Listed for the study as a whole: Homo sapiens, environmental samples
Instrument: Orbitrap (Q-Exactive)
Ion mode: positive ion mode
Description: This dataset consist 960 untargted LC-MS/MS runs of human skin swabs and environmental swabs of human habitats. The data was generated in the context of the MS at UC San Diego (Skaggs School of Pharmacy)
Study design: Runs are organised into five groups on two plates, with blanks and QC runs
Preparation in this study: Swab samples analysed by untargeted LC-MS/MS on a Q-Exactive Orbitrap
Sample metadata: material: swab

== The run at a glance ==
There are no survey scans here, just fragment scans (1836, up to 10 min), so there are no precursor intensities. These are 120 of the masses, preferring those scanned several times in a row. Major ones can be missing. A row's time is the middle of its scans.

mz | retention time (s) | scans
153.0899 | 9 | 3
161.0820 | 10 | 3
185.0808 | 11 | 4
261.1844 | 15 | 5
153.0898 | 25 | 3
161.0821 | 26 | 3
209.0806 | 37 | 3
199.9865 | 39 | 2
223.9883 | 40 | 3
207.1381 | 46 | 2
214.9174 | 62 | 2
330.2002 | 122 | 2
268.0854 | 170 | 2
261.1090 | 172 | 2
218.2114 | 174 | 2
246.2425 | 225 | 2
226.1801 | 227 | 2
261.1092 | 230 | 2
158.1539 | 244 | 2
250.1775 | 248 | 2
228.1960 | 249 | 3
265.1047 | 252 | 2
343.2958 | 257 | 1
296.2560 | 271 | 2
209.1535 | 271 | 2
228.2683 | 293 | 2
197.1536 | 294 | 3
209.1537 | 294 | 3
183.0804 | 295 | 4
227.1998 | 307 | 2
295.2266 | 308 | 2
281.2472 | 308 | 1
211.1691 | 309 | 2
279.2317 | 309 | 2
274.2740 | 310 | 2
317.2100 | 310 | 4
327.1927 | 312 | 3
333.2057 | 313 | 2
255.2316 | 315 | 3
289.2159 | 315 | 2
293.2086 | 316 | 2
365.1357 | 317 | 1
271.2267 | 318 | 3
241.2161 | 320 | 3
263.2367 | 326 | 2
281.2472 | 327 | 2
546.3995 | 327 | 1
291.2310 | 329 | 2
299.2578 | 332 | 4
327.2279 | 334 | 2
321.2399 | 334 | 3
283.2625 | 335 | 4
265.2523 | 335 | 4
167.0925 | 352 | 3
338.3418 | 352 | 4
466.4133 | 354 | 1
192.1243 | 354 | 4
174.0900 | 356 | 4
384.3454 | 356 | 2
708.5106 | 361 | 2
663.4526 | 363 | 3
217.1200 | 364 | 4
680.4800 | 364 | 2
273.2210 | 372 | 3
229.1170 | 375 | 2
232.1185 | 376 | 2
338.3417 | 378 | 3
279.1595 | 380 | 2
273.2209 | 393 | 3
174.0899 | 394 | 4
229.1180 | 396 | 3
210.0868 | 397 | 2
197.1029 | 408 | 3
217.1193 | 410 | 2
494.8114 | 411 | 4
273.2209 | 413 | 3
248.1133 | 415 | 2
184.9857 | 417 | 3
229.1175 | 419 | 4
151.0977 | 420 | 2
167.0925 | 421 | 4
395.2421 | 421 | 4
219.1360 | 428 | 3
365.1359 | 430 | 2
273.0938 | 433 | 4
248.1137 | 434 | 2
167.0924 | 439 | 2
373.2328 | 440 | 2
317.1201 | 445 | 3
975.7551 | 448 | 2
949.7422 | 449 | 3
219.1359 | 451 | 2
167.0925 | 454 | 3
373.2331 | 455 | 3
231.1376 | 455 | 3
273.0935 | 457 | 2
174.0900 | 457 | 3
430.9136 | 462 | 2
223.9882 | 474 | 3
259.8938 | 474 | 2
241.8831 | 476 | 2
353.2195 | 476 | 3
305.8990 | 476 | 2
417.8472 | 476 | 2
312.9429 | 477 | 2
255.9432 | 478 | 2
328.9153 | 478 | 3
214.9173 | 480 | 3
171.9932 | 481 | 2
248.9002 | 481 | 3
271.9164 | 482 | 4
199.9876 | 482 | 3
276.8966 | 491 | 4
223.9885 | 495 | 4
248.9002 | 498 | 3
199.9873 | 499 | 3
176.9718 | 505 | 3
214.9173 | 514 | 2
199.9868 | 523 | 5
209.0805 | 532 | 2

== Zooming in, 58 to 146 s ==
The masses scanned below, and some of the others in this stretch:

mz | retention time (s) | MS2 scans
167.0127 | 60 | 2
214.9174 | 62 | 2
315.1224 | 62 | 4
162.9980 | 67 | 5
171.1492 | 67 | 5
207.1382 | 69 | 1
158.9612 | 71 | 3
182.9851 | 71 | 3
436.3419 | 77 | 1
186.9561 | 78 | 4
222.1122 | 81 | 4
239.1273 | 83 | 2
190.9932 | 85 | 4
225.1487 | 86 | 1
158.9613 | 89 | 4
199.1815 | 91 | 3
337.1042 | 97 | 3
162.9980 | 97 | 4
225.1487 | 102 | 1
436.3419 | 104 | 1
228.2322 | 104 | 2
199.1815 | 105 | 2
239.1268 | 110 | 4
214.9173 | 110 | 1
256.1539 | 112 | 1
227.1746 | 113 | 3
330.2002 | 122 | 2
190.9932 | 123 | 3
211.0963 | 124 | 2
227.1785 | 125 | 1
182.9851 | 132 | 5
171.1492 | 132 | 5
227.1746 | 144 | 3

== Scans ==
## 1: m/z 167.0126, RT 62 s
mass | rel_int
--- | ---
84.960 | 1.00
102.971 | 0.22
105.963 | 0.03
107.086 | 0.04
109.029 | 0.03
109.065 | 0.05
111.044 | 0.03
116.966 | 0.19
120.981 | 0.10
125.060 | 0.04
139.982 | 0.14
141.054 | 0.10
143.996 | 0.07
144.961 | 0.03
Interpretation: Reads as inorganic or metal-containing ion.

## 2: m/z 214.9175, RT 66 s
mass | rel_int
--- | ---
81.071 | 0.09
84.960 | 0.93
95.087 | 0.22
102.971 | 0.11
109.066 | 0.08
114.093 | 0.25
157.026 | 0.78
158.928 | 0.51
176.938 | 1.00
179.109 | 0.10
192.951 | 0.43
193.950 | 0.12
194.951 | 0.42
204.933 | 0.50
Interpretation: Reads as inorganic or metal-containing ion.

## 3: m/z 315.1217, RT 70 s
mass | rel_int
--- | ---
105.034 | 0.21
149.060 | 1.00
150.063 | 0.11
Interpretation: Likely Diethylene glycol dibenzoate, O=C(OCCOCCOC(=O)c1ccccc1)c1ccccc1 or a close isomer (C18H18O5, [M+H]+).
Peak assignments:
  149.060 C9H9O2+
  105.034 C7H5O+
Candidates for C18H18O5 [M+H]+, with the chance of each:
  Diethylene glycol dibenzoate, O=C(OCCOCCOC(=O)c1ccccc1)c1ccccc1 42%
  none of these 58%

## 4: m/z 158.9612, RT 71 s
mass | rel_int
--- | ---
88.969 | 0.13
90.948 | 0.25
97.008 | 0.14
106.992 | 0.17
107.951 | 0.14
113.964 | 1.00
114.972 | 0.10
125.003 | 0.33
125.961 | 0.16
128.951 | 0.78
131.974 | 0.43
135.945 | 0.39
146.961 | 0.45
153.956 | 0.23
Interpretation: Reads as inorganic or metal-containing ion.

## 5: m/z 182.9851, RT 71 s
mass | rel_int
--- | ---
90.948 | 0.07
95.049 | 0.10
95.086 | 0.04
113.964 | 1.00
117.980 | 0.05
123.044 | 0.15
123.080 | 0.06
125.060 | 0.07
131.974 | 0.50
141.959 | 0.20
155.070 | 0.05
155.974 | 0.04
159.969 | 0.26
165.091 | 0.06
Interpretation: Probably not a sample metabolite as such: iron adduct ion, FeC5H7N2O2+.

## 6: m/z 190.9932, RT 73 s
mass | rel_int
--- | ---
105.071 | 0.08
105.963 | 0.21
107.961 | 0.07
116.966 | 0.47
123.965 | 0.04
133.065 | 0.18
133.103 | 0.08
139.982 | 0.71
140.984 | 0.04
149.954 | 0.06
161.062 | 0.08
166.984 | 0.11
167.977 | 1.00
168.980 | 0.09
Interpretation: Reads as inorganic or metal-containing ion.

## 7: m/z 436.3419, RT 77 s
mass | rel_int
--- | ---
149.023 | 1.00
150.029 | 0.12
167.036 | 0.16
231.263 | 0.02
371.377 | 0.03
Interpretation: Composition C26H46NO4+; not identified further. This scan alone may not settle the call.
Peak assignments:
  149.023 C8H5O3+
Candidates for C26H42O4 [M+NH4]+, with the chance of each:
  Dinonyl phthalate, CCCCCCCCCOC(=O)c1ccccc1C(=O)OCCCCCCCCC 13%
  2-octadecoxycarbonylbenzoic acid, CCCCCCCCCCCCCCCCCCOC(=O)c1ccccc1C(=O)O 6%
  2-(16-methylheptadecan-7-yloxycarbonyl)benzoic acid, CCCCCCC(CCCCCCCCC(C)C)OC(=O)c1ccccc1C(=O)O 5%
  2-(2-methylheptadecan-4-yloxycarbonyl)benzoic acid, CCCCCCCCCCCCCC(CC(C)C)OC(=O)c1ccccc1C(=O)O 4%
  Octyl decyl phthalate, CCCCCCCCCCOC(=O)c1ccccc1C(=O)OCCCCCCCC 3%
  none of these 69%

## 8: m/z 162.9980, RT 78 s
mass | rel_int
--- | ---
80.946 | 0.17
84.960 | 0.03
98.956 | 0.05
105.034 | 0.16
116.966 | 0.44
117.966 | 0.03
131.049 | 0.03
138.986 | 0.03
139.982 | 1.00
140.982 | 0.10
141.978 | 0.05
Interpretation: Reads as inorganic or metal-containing ion.

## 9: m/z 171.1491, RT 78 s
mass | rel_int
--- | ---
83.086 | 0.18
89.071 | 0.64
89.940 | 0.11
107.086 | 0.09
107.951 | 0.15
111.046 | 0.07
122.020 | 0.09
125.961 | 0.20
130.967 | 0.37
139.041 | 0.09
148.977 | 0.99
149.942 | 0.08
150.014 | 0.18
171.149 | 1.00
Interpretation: Ion formula probably C9H19N2O+. This scan alone may not settle the call. Some main peaks are unassigned, so the spectrum may be mixed.

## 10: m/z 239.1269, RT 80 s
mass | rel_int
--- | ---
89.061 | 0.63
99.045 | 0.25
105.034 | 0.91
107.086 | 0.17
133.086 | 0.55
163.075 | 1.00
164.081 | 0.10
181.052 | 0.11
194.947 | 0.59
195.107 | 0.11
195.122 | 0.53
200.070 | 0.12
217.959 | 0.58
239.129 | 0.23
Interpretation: Ion formula probably C13H19O4+. This scan alone may not settle the call.

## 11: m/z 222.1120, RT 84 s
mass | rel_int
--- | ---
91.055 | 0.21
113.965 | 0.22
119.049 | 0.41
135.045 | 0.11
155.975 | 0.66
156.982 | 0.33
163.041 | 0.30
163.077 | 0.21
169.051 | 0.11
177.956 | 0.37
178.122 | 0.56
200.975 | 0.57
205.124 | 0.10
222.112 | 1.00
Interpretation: Ion formula probably C12H16NO3+. Some main peaks are unassigned, so the spectrum may be mixed.

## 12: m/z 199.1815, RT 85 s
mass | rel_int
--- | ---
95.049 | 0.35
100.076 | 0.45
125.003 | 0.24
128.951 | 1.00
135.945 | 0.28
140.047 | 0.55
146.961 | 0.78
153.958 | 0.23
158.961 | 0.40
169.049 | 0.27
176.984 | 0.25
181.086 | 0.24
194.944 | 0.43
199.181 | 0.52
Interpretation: By mass alone: 100.076 C5H10NO+.

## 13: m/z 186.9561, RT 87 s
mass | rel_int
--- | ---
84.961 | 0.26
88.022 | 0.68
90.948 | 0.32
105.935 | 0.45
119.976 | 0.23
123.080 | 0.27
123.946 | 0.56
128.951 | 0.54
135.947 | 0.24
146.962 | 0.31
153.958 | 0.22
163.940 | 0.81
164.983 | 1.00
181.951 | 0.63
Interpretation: Reads as inorganic or metal-containing ion.

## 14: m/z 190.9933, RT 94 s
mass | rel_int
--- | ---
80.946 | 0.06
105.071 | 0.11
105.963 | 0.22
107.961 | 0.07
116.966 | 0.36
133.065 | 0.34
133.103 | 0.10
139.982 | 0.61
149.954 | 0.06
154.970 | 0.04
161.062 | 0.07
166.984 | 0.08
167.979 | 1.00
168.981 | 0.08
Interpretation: Reads as inorganic or metal-containing ion.

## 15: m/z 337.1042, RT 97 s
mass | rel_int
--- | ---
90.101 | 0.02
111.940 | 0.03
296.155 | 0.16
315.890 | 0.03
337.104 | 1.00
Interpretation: Composition C18H18NaO5+; not identified further. Another ion of the same compound would help confirm this.

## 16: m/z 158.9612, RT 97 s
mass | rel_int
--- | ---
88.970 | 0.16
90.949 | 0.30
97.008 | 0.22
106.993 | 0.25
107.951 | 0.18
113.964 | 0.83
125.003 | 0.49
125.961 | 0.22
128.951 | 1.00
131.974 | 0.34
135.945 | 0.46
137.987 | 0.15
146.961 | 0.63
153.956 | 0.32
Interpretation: Reads as inorganic or metal-containing ion.

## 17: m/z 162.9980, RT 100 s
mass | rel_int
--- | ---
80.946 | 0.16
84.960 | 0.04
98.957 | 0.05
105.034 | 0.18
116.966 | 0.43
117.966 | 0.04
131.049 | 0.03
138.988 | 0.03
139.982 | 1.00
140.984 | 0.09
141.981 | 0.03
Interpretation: Reads as inorganic or metal-containing ion.

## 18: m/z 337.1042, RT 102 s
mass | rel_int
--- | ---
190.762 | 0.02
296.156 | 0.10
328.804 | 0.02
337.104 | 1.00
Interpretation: Composition C18H18NaO5+; not identified further. Another ion of the same compound would help confirm this.

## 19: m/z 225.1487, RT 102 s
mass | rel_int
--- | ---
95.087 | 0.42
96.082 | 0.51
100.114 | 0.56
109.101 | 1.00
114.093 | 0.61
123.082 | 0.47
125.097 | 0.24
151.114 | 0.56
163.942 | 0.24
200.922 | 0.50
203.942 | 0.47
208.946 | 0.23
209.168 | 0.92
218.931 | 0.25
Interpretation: Likely formula C13H20O3 ([M+H]+, ion C13H21O3+). Some main peaks are unassigned, so the spectrum may be mixed.

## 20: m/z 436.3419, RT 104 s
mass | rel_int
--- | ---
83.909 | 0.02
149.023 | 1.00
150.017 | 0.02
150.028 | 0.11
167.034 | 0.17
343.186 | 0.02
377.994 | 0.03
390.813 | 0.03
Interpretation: Likely formula C26H42O4 ([M+NH4]+, ion C26H46NO4+). Class: Benzene and substituted derivatives.
Peak assignments:
  167.034 C8H7O4+
  149.023 C8H5O3+
Candidates for C26H42O4 [M+NH4]+, with the chance of each:
  Dinonyl phthalate, CCCCCCCCCOC(=O)c1ccccc1C(=O)OCCCCCCCCC 10%
  dinonan-2-yl benzene-1,3-dicarboxylate, CCCCCCCC(C)OC(=O)c1cccc(C(=O)OC(C)CCCCCCC)c1 3%
  Di(2,6-dimethyl-4-heptyl) phthalate, CC(C)CC(CC(C)C)OC(=O)c1ccccc1C(=O)OC(CC(C)C)CC(C)C 3%
  none of these 84%

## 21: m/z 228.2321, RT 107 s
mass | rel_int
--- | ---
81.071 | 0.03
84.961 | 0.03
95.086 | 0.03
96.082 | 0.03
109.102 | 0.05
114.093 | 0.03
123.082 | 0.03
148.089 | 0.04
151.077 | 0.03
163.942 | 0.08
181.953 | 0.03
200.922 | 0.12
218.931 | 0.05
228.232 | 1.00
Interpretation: Reads as inorganic or metal-containing ion. This scan alone may not settle the call.

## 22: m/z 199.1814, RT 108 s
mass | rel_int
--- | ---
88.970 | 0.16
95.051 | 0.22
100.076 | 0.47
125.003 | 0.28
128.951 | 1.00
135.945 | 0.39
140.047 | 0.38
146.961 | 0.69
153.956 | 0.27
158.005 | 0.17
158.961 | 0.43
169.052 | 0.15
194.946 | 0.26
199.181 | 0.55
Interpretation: Ion formula probably C11H23N2O+. This spectrum alone may not be enough to confirm it. Some main peaks are unassigned, so the spectrum may be mixed.

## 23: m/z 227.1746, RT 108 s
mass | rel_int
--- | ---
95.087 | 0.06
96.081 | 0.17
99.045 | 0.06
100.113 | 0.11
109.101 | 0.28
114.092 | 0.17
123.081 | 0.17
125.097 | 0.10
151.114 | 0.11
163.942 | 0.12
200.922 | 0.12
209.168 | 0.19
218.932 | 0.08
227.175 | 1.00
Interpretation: Ion formula probably C12H23N2O2+. This scan alone may not settle the call.
Peak assignments:
  227.175 C12H23N2O2+ (precursor)
  125.097 C8H13O+
  123.081 C8H11O+
  114.092 C6H12NO+
  109.101 C8H13+
  99.045 C5H7O2+
  96.081 C6H10N+
  95.087 C7H11+

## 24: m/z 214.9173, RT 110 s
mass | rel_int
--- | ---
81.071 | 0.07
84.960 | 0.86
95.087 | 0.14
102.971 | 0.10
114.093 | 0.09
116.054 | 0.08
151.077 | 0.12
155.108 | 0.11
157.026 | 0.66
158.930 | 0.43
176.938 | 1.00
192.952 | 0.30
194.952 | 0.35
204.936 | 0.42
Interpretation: Reads as inorganic or metal-containing ion.

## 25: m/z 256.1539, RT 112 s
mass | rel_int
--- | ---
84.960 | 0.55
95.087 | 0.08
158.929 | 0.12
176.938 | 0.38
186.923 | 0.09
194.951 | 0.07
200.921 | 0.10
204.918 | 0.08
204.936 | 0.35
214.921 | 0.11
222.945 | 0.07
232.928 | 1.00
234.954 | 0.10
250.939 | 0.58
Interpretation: Reads as inorganic or metal-containing ion.

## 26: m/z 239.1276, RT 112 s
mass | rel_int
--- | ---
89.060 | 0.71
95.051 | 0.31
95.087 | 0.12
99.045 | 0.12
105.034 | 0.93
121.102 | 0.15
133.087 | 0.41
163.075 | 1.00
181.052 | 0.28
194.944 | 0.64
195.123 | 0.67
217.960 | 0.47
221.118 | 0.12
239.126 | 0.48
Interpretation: Ion formula probably C13H19O4+. This spectrum alone may not be enough to confirm it.
Peak assignments:
  239.126 C13H19O4+ (precursor)
  221.118 C13H17O3+ (loss of H2O)
  163.075 C10H11O2+ (loss of C3H8O2)
  133.087 C6H13O3+
  121.102 C9H13+
  105.034 C7H5O+
  99.045 C5H7O2+
  95.087 C7H11+
  89.060 C4H9O2+

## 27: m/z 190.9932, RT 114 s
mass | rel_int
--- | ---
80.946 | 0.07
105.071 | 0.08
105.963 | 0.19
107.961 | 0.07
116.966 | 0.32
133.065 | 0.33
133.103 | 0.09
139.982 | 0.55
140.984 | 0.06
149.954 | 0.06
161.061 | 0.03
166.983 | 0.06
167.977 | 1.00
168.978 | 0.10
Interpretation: Reads as inorganic or metal-containing ion.

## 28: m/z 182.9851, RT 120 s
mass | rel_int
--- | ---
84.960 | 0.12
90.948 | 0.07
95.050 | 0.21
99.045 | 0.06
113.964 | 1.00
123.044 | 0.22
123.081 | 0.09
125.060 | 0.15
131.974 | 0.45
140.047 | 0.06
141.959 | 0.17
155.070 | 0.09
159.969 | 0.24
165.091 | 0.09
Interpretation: Probably not a sample metabolite as such: iron adduct ion, FeC5H7N2O2+.

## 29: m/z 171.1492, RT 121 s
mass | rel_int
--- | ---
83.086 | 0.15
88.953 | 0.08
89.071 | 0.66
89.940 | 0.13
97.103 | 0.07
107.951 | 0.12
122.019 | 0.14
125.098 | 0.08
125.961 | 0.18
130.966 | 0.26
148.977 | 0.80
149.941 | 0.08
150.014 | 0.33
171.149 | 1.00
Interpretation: Ion formula probably C9H19N2O+. Some main peaks are unassigned, so the spectrum may be mixed.

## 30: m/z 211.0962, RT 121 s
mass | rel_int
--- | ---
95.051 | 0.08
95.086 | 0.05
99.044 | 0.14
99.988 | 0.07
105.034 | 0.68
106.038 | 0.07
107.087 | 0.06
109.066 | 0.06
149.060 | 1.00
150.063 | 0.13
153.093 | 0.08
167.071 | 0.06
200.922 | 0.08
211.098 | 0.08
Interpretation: Tentatively 2-(2-Hydroxyethoxy)ethyl benzoate, O=C(OCCOCCO)c1ccccc1 or a related isomer (C11H14O4, [M+H]+). Class: Benzene and substituted derivatives.
Peak assignments:
  211.098 C11H15O4+ (precursor)
  167.071 C9H11O3+ (loss of C2H4O)
  149.060 C9H9O2+ (loss of C2H6O2)
  109.066 C7H9O+
  105.034 C7H5O+
  99.044 C5H7O2+
  95.086 C7H11+
Candidates for C11H14O4 [M+H]+, with the chance of each:
  2-(2-Hydroxyethoxy)ethyl benzoate, O=C(OCCOCCO)c1ccccc1 43%
  none of these 57%

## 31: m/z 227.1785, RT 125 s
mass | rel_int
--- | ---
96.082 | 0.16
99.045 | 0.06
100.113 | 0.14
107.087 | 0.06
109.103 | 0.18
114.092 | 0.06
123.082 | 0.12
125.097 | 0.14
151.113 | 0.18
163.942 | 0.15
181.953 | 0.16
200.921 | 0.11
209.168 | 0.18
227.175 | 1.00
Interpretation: Mass differences fit H2O to 209.168.

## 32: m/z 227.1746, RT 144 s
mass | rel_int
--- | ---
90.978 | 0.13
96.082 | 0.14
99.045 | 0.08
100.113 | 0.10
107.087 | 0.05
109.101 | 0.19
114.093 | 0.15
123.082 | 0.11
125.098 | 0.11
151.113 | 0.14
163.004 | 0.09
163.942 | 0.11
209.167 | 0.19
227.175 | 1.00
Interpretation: Ion formula probably C12H23N2O2+. This scan alone may not settle the call.

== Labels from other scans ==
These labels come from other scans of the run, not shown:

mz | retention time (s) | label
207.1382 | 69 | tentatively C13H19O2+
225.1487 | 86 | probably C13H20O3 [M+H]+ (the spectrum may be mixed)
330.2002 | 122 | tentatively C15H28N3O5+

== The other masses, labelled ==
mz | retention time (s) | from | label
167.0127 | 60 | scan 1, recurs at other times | probably an inorganic or metal-containing ion (perhaps background, or a peak's tail)
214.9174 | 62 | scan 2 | probably an inorganic or metal-containing ion
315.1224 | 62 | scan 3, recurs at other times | likely Diethylene glycol dibenzoate or an isomer, C18H18O5 [M+H]+, usually a lab contaminant (perhaps background, or a peak's tail)
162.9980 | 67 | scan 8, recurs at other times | probably an inorganic or metal-containing ion (perhaps background, or a peak's tail)
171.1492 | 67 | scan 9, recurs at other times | tentatively C9H19N2O+ (the spectrum may be mixed) (perhaps background, or a peak's tail)
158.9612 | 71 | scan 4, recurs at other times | probably an inorganic or metal-containing ion (perhaps background, or a peak's tail)
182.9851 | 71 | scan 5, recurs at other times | probably an iron adduct ion (perhaps background, or a peak's tail)
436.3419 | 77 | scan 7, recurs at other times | probably C26H46NO4+ (perhaps background, or a peak's tail)
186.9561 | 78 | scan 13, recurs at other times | probably an inorganic or metal-containing ion (perhaps background, or a peak's tail)
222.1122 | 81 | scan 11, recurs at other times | tentatively C12H16NO3+ (the spectrum may be mixed) (perhaps background, or a peak's tail)
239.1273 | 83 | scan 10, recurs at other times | tentatively C13H19O4+ (perhaps background, or a peak's tail)
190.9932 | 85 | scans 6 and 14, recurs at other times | probably an inorganic or metal-containing ion (perhaps background, or a peak's tail)
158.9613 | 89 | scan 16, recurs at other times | probably an inorganic or metal-containing ion (perhaps background, or a peak's tail)
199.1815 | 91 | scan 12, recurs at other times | unknown (perhaps background, or a peak's tail)
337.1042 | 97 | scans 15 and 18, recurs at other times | probably C18H18NaO5+ (perhaps background, or a peak's tail)
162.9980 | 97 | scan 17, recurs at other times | probably an inorganic or metal-containing ion (perhaps background, or a peak's tail)
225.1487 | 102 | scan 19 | probably C13H20O3 [M+H]+ (the spectrum may be mixed)
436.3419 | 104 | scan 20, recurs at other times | probably C26H42O4 [M+NH4]+ (perhaps background, or a peak's tail)
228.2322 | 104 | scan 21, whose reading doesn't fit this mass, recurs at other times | unknown (perhaps background, or a peak's tail)
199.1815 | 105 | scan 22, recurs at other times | tentatively C11H23N2O+ (the spectrum may be mixed) (perhaps background, or a peak's tail)
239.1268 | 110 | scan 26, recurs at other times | tentatively C13H19O4+ (perhaps background, or a peak's tail)
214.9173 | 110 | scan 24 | probably an inorganic or metal-containing ion
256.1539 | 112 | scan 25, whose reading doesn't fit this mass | unknown
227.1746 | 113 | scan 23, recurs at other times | tentatively C12H23N2O2+ (perhaps background, or a peak's tail)
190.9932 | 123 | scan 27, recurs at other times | probably an inorganic or metal-containing ion (perhaps background, or a peak's tail)
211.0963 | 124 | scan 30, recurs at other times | tentatively 2-(2-Hydroxyethoxy)ethyl benzoate or an isomer, C11H14O4 [M+H]+, usually a lab contaminant (perhaps background, or a peak's tail)
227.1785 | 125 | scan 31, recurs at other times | unknown (perhaps background, or a peak's tail)
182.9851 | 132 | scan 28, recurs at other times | probably an iron adduct ion (perhaps background, or a peak's tail)
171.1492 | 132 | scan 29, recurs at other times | tentatively C9H19N2O+ (the spectrum may be mixed) (perhaps background, or a peak's tail)
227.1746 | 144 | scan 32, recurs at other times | tentatively C12H23N2O2+ (perhaps background, or a peak's tail)